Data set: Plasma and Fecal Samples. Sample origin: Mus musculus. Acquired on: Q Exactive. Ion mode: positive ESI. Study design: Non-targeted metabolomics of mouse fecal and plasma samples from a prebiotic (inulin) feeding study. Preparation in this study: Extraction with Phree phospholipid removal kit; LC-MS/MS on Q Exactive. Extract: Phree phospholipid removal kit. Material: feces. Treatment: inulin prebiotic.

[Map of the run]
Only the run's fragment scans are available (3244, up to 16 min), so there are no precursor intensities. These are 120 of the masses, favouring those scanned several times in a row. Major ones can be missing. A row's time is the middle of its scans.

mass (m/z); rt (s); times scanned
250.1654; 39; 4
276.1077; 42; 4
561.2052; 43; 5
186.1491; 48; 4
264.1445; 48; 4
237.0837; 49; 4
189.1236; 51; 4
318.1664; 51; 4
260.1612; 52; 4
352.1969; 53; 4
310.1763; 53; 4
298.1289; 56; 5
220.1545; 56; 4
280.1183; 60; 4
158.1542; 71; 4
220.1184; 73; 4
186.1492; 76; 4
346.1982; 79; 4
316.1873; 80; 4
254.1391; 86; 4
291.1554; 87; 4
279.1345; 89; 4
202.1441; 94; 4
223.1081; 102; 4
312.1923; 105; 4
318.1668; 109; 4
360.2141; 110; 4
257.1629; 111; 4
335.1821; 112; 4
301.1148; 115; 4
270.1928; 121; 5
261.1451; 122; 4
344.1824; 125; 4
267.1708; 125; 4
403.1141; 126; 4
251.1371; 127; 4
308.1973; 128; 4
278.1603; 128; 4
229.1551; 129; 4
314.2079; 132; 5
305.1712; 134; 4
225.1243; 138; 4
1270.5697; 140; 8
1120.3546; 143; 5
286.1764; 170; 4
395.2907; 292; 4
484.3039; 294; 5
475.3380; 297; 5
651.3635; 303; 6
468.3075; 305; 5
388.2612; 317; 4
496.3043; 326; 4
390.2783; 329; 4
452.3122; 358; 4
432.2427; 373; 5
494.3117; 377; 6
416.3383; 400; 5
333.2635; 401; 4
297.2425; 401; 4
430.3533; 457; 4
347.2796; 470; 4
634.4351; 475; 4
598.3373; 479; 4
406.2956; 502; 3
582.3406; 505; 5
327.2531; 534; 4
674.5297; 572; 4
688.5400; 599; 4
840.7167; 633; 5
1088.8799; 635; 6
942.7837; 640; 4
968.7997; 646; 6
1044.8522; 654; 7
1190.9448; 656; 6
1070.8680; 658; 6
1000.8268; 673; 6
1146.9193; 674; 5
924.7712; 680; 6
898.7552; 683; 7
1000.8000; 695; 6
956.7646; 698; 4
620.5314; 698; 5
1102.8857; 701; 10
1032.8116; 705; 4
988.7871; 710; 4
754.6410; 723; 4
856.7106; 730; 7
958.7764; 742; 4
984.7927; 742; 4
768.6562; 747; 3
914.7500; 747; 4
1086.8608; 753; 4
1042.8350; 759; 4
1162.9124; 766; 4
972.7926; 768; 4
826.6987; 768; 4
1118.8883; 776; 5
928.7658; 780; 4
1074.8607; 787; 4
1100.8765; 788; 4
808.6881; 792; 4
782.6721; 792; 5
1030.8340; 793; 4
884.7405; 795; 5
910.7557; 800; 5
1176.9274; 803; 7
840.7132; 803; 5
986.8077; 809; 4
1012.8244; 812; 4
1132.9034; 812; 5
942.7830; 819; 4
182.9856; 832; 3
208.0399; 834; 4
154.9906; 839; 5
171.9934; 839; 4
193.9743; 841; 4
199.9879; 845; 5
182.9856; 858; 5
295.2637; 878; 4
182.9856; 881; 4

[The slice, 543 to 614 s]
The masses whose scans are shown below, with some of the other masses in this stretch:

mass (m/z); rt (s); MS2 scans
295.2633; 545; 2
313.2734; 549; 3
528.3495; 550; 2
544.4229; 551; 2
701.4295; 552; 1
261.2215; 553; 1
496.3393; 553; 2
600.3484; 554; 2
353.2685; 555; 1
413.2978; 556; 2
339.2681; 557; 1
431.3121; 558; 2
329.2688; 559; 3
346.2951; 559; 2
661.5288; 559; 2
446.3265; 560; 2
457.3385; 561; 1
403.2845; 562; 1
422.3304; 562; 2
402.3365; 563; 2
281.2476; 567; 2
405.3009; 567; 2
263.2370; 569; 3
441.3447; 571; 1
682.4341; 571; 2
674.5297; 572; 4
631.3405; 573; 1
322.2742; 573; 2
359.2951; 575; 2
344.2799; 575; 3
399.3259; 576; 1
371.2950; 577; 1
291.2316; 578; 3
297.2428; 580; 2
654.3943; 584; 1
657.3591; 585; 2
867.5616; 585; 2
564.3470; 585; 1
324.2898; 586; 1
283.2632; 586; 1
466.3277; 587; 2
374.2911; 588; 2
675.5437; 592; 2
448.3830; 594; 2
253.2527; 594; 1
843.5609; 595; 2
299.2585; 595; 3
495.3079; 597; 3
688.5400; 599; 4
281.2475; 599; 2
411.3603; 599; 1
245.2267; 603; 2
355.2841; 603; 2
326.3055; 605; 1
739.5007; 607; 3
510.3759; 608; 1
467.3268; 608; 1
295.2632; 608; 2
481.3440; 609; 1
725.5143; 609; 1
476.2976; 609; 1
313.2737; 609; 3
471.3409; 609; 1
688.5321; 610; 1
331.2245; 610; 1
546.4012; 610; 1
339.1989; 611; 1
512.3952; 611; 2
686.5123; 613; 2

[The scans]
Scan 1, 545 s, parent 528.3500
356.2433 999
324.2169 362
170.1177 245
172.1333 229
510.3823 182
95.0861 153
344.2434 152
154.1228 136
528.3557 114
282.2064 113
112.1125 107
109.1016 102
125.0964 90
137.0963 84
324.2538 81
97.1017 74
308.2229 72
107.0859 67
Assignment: Small ions: 137.0963 C9H13O+, 125.0964 C8H13O+, 112.1125 C7H14N+, 109.1016 C8H13+, 107.0859 C8H11+, 97.1017 C7H13+, 95.0861 C7H11+. Formula: undetermined. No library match.

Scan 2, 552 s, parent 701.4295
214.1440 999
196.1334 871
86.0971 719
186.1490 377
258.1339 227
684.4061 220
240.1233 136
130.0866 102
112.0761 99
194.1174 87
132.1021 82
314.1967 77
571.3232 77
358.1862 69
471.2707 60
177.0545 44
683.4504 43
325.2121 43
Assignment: C34H61N4O11+; most likely C34H57N3O11 as [M+NH4]+. No structure assigned. (p = 0.93).
Annotated peaks: 86.0971 C5H12N+; 112.0761 C6H10NO+; 130.0866 C6H12NO2+; 132.1021 C6H14NO2+; 177.0545 C10H9O3+; 186.1490 C10H20NO2+; 194.1174 C11H16NO2+; 196.1334 C11H18NO2+; 214.1440 C11H20NO3+; 240.1233 C12H18NO4+; 258.1339 C12H20NO5+; 314.1967 C16H28NO5+; 325.2121 C17H29N2O4+; 358.1862 C17H28NO7+; 471.2707 C23H39N2O8+; 571.3232 C28H47N2O10+; 684.4061 C34H58N3O11+ (loss of NH3)
Candidates for C34H57N3O11 [M+NH4]+, with the chance of each: 6% CCC(C(=O)O)C1C(=O)OC(C(C)C)C(=O)N(C)C(C(C)C)C(=O)OC(C(C)C)C(=O)N(C)C(C(C)C)C(=O)OC(C(C)C)C(=O)N1C (in silico); 4% CC(C)C1OC(=O)C(C(C)C)N(C)C(=O)C(C(C)C)OC(=O)C(C(C)CC(=O)O)N(C)C(=O)C(C(C)C)OC(=O)C(C(C)C)N(C)C1=O (in silico); 3% CCC(C(=O)O)C1OC(=O)C(C(C)C)N(C)C(=O)C(C(C)C)OC(=O)C(C(C)C)N(C)C(=O)C(C(C)C)OC(=O)C(C(C)C)N(C)C1=O (in silico); 87% not listed

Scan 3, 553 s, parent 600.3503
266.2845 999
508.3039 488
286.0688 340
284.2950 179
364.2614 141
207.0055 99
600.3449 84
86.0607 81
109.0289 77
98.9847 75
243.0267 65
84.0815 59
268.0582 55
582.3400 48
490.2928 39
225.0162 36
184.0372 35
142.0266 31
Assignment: Candidate ion formulas, none certain: C27H55NO11P+ 0.77; C32H51NNaO8+ 0.21. If right, neutral C27H54NO11P, [M+H]+. Assuming C27H55NO11P+: fragment formulas: 582.3400 C27H53NO10P+, 508.3039 C24H47NO8P+, 364.2614 C18H39NO4P+, 286.0688 C8H17NO8P+, 284.2950 C18H38NO+, 268.0582 C8H15NO7P+, 266.2845 C18H36N+, 243.0267 C6H12O8P+, 207.0055 C6H8O6P+, 109.0289 C6H5O2+, 98.9847 H4O4P+, 86.0607 C4H8NO+, 84.0815 C5H10N+. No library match. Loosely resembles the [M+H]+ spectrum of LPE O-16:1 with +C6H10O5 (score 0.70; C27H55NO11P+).

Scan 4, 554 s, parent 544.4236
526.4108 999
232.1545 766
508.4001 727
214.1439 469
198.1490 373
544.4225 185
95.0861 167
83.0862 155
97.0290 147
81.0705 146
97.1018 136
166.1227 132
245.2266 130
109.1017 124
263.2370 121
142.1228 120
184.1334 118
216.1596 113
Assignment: Small ions: 109.1017 C8H13+, 97.1018 C7H13+, 97.0290 C5H5O2+, 95.0861 C7H11+, 83.0862 C6H11+, 81.0705 C6H9+. Formula: undetermined. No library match.

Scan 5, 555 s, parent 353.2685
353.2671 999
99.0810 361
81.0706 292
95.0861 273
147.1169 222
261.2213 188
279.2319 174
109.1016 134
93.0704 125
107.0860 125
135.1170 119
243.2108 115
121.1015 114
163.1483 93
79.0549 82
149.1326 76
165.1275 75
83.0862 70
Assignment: Formula only (level 4): C21H36O4, [M+H]+.
Annotated peaks: 79.0549 C6H7+; 81.0706 C6H9+; 83.0862 C6H11+; 93.0704 C7H9+; 95.0861 C7H11+; 99.0810 C6H11O+; 107.0860 C8H11+; 109.1016 C8H13+; 121.1015 C9H13+; 135.1170 C10H15+; 147.1169 C11H15+; 149.1326 C11H17+; 163.1483 C12H19+; 165.1275 C11H17O+; 243.2108 C18H27+; 261.2213 C18H29O+ (loss of C3H8O3); 279.2319 C18H31O2+ (loss of C3H6O2); 353.2671 precursor

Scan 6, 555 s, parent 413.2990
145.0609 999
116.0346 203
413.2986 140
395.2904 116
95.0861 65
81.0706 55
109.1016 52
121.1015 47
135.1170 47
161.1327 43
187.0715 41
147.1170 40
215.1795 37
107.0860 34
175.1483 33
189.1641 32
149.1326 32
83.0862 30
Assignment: Neutral losses: H2O to 395.2904. Small ions: 145.0609 C5H9N2O3+, 116.0346 C4H6NO3+, 109.1016 C8H13+, 95.0861 C7H11+, 81.0706 C6H9+. Formula: undetermined. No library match.

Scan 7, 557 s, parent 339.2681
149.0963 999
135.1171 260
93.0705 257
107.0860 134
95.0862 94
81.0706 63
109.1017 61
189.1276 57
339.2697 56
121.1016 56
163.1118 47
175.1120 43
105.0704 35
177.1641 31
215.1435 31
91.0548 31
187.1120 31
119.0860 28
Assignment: Tentative composition C24H35O+. Another ion of the same compound would help confirm this. (p = 0.82).
Annotated peaks: 81.0706 C6H9+; 93.0705 C7H9+; 95.0862 C7H11+; 107.0860 C8H11+; 109.1017 C8H13+; 121.1016 C9H13+; 135.1171 C10H15+; 149.0963 C10H13O+; 163.1118 C11H15O+; 175.1120 C12H15O+; 189.1276 C13H17O+; 339.2697 precursor

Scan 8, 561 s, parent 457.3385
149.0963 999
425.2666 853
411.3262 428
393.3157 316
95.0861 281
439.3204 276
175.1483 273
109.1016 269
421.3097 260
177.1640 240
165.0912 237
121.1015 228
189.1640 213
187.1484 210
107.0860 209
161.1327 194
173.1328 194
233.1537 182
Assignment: Small ions: 173.1328 C13H17+, 161.1327 C12H17+, 149.0963 C10H13O+, 121.1015 C9H13+, 109.1016 C8H13+, 107.0860 C8H11+, 95.0861 C7H11+. Formula: undetermined. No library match.

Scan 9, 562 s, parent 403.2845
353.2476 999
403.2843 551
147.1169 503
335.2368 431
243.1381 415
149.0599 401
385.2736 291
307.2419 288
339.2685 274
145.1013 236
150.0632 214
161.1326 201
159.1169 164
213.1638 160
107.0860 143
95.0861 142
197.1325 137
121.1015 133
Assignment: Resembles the [M+H]+ spectrum of methyl (3alpha)-3-hydroxy-12-oxocholan-24-oate (COC(=O)CCC(C)C1CCC2C3CCC4CC(O)CCC4(C)C3CC(=O)C12C, m/z 405.2999); the precursor differs by -H2. Likely C25H38O4, observed as [M+H]+. Treat the relationship as a lead only.
Annotated peaks: 95.0861 C7H11+; 107.0860 C8H11+; 121.1015 C9H13+; 145.1013 C11H13+; 147.1169 C11H15+; 159.1169 C12H15+; 161.1326 C12H17+; 197.1325 C15H17+; 213.1638 C16H21+; 243.1381 C16H19O2+; 307.2419 C23H31+; 335.2368 C24H31O+; 353.2476 C24H33O2+; 385.2736 C25H37O3+ (loss of H2O); 403.2843 precursor

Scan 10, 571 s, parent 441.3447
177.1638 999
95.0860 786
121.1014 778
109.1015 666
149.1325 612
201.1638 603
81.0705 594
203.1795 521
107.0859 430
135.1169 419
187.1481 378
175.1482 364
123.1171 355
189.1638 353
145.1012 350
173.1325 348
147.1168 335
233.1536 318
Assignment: Small ions: 173.1325 C13H17+, 149.1325 C11H17+, 147.1168 C11H15+, 145.1012 C11H13+, 135.1169 C10H15+, 123.1171 C9H15+, 121.1014 C9H13+, 109.1015 C8H13+, 107.0859 C8H11+, 95.0860 C7H11+, 81.0705 C6H9+. Candidate ion formulas, none certain: C23H45N4O4+ 0.10. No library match.

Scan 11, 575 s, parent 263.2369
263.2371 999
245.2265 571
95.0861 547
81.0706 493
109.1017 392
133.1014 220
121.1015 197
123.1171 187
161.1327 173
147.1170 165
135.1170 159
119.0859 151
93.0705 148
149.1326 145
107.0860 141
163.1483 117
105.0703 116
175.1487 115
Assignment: Tentatively the lipid FA 18:2 (C18H32O2, [M+H-H2O]+). (p = 0.68).
Annotated peaks: 81.0706 C6H9+; 93.0705 C7H9+; 95.0861 C7H11+; 105.0703 C8H9+; 107.0860 C8H11+; 109.1017 C8H13+; 119.0859 C9H11+; 121.1015 C9H13+; 123.1171 C9H15+; 133.1014 C10H13+; 135.1170 C10H15+; 147.1170 C11H15+; 149.1326 C11H17+; 161.1327 C12H17+; 163.1483 C12H19+; 175.1487 C13H19+ (loss of C5H12O); 245.2265 C18H29+ (loss of H2O); 263.2371 precursor

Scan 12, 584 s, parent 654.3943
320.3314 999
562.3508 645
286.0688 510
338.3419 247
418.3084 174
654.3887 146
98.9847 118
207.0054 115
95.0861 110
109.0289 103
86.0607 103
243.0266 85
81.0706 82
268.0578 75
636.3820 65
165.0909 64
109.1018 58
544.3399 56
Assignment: Small ions: 109.1018 C8H13+, 109.0289 C6H5O2+, 95.0861 C7H11+, 86.0607 C4H8NO+, 81.0706 C6H9+. Formula: undetermined. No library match.

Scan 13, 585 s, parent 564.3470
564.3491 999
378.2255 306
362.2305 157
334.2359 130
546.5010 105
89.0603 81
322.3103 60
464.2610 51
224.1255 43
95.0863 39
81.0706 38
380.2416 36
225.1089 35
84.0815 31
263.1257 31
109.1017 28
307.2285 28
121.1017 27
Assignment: Small ions: 121.1017 C9H13+, 109.1017 C8H13+, 95.0863 C7H11+, 89.0603 C4H9O2+, 84.0815 C5H10N+, 81.0706 C6H9+. Possible markers: 89.0603 (polyethylene glycol unit). Formula: undetermined. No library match.

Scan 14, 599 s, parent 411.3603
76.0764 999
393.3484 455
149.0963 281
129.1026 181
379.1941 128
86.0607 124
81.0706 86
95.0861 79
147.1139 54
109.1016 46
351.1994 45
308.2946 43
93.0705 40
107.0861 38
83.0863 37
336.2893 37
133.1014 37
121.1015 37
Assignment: Candidate ion formulas, none certain: C24H47N2O3+ 0.78. If right, neutral C24H46N2O3, [M+H]+. Assuming C24H47N2O3+: assigned ions: 393.3484 C24H45N2O2+, 308.2946 C20H38NO+, 149.0963 C10H13O+, 147.1139 C6H15N2O2+, 129.1026 C6H13N2O+, 109.1016 C8H13+, 95.0861 C7H11+, 93.0705 C7H9+, 86.0607 C4H8NO+, 81.0706 C6H9+, 76.0764 C3H10NO+. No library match.

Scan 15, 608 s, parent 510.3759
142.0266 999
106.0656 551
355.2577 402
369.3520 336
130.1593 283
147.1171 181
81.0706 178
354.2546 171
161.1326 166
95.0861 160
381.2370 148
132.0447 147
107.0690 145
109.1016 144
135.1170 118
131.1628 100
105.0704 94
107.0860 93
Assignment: Small ions: 161.1326 C12H17+, 147.1171 C11H15+, 135.1170 C10H15+, 130.1593 C8H20N+, 109.1016 C8H13+, 107.0860 C8H11+, 106.0656 C7H8N+, 105.0704 C8H9+, 95.0861 C7H11+, 81.0706 C6H9+. Formula: undetermined. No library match.

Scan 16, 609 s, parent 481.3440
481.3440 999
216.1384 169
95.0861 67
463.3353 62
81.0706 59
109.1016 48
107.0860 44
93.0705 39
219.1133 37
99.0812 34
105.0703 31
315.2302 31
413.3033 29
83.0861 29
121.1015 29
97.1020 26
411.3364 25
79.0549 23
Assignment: Neutral losses: H2O to 463.3353. Small ions: 121.1015 C9H13+, 109.1016 C8H13+, 107.0860 C8H11+, 105.0703 C8H9+, 99.0812 C6H11O+, 97.1020 C7H13+, 95.0861 C7H11+, 93.0705 C7H9+, 83.0861 C6H11+, 81.0706 C6H9+, 79.0549 C6H7+. Formula: undetermined. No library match.

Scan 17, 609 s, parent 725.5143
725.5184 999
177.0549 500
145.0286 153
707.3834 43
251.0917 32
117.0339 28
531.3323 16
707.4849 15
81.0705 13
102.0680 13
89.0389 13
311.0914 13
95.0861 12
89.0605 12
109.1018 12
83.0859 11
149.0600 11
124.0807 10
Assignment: Candidate ion formulas, none certain: C48H69O5+ 0.36. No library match.

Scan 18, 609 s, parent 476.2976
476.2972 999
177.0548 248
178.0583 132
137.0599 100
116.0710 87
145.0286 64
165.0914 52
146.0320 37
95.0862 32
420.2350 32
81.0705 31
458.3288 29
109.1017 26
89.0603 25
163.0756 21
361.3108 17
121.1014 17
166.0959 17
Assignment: Neutral losses: C4H8 to 420.2350. Small ions: 121.1014 C9H13+, 116.0710 C5H10NO2+, 109.1017 C8H13+, 95.0862 C7H11+, 89.0603 C4H9O2+, 81.0705 C6H9+. Formula: undetermined. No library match.

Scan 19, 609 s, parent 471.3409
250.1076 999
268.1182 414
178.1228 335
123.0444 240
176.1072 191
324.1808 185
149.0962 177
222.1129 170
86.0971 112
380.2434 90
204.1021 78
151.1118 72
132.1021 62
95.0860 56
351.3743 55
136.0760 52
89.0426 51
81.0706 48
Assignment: Small ions: 136.0760 C8H10NO+, 132.1021 C6H14NO2+, 123.0444 C7H7O2+, 95.0860 C7H11+, 86.0971 C5H12N+. Formula: undetermined. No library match.

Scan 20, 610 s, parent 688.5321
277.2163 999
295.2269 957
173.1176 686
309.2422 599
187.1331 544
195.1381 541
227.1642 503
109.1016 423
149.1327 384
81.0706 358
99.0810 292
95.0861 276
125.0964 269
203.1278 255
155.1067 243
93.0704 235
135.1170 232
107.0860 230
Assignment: Small ions: 173.1176 C9H17O3+, 149.1327 C11H17+, 135.1170 C10H15+, 125.0964 C8H13O+, 109.1016 C8H13+, 107.0860 C8H11+, 99.0810 C6H11O+, 95.0861 C7H11+, 93.0704 C7H9+, 81.0706 C6H9+. Candidate ion formulas, none certain: C45H70NO4+ 0.18. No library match.

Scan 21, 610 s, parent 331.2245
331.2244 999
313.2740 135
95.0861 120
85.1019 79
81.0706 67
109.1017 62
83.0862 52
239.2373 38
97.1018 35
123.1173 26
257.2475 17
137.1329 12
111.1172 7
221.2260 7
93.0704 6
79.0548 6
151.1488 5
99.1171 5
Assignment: Ion formula C19H32NaO3+; adduct and structure open. Another ion of the same compound would help confirm this. (p = 0.95).
Annotated peaks: 79.0548 C6H7+; 81.0706 C6H9+; 83.0862 C6H11+; 85.1019 C6H13+; 93.0704 C7H9+; 95.0861 C7H11+; 97.1018 C7H13+; 109.1017 C8H13+; 111.1172 C8H15+; 123.1173 C9H15+; 137.1329 C10H17+; 221.2260 C16H29+; 239.2373 C16H31O+ (loss of C3HNaO2); 331.2244 precursor

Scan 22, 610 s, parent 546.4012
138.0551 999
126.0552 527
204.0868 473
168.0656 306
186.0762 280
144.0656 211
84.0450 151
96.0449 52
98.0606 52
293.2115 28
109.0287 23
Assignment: Small ions: 144.0656 C6H10NO3+, 126.0552 C6H8NO2+, 98.0606 C5H8NO+, 96.0449 C5H6NO+, 84.0450 C4H6NO+. Possible markers: 84.0450 (glutamate or glutamine fragment). Formula: undetermined. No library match.

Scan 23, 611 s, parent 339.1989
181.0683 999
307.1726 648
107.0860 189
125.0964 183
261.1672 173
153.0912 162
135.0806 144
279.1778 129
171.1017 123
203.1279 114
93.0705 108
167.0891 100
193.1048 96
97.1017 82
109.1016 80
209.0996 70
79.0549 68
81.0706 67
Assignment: Neutral losses: CH4O to 307.1726, C2H4O2 to 279.1778. Small ions: 135.0806 C9H11O+, 125.0964 C8H13O+, 109.1016 C8H13+, 107.0860 C8H11+, 97.1017 C7H13+, 93.0705 C7H9+, 81.0706 C6H9+, 79.0549 C6H7+. Candidate ion formulas, none certain: C19H31O3S+ 0.46. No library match.

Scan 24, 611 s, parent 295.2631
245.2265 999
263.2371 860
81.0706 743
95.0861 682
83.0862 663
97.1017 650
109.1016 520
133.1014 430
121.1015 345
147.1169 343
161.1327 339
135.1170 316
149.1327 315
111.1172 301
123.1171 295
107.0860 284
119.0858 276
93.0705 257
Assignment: C19H35O2+; most likely C19H34O2 as [M+H]+. No structure assigned. (p = 0.83).
Annotated peaks: 81.0706 C6H9+; 83.0862 C6H11+; 93.0705 C7H9+; 95.0861 C7H11+; 97.1017 C7H13+; 107.0860 C8H11+; 109.1016 C8H13+; 111.1172 C8H15+; 119.0858 C9H11+; 121.1015 C9H13+; 123.1171 C9H15+; 133.1014 C10H13+; 135.1170 C10H15+; 147.1169 C11H15+; 149.1327 C11H17+; 161.1327 C12H17+; 245.2265 C18H29+; 263.2371 C18H31O+ (loss of CH4O)

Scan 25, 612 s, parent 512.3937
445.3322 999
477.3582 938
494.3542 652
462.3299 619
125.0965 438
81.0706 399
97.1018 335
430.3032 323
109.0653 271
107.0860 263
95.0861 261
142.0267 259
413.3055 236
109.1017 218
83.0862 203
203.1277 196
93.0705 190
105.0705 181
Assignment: Neutral losses: H2O + NH3 to 477.3582. Small ions: 125.0965 C8H13O+, 109.1017 C8H13+, 109.0653 C7H9O+, 107.0860 C8H11+, 105.0705 C8H9+, 97.1018 C7H13+, 95.0861 C7H11+, 93.0705 C7H9+, 83.0862 C6H11+, 81.0706 C6H9+. Formula: undetermined. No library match.

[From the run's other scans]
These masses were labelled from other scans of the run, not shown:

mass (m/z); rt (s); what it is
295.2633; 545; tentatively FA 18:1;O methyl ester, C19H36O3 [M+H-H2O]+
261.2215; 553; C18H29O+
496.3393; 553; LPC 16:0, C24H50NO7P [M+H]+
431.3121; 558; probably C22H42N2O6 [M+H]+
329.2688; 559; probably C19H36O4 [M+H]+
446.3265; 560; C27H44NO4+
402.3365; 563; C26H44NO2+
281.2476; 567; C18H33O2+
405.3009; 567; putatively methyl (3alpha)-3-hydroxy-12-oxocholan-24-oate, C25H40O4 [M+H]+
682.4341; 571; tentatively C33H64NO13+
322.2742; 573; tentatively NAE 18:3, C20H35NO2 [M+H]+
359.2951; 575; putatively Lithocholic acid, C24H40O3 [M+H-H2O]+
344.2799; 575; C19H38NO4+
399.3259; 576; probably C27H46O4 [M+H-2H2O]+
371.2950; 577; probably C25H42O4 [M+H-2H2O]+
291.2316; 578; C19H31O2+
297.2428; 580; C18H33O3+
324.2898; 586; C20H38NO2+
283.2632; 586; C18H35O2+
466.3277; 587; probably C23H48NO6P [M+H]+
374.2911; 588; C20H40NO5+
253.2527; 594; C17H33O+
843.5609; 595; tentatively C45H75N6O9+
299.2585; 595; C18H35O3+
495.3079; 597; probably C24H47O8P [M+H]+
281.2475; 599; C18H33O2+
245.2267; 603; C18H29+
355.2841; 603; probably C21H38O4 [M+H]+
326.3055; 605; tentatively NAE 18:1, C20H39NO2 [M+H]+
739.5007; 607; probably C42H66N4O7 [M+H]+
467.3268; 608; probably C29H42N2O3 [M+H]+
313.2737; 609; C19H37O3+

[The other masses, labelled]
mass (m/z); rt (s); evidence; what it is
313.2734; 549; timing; probably [M+H]+ of the molecule that gives 295.2633 (tentatively FA 18:1;O methyl ester)
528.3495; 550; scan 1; unlabelled
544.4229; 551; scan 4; unlabelled
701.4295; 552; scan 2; probably C34H57N3O11 [M+NH4]+
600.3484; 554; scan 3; unlabelled
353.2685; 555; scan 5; probably C21H36O4 [M+H]+
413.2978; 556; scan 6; unlabelled
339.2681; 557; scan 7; tentatively C24H35O+
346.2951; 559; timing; probably [M+NH4]+ of the molecule that gives 329.2688 (C19H36O4)
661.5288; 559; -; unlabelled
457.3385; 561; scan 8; unlabelled
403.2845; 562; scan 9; probably C25H38O4 [M+H]+
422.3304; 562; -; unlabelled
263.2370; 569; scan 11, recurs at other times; tentatively FA 18:2, C18H32O2 [M+H-H2O]+ (perhaps background, or a peak's tail)
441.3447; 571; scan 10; unlabelled
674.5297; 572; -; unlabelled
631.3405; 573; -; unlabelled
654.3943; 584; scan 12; unlabelled
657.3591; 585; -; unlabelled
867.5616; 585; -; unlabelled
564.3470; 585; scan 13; unlabelled
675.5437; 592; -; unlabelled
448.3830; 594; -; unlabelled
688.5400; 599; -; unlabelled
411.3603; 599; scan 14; unlabelled
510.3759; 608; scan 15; unlabelled
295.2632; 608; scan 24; probably C19H34O2 [M+H]+
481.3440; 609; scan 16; unlabelled
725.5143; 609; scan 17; unlabelled
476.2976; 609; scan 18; unlabelled
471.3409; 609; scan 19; unlabelled
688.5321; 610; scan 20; unlabelled
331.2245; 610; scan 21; probably C19H32NaO3+
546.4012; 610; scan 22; unlabelled
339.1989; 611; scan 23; unlabelled
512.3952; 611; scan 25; unlabelled
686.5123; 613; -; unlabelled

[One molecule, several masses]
- At 545 s, 2 masses probably come from one molecule, tentatively FA 18:1;O methyl ester (C19H36O3): 295.2633 [M+H-H2O]+ and 313.2734 [M+H]+.
- At 559 s, 2 masses probably come from one molecule, C19H36O4: 329.2688 [M+H]+ and 346.2951 [M+NH4]+.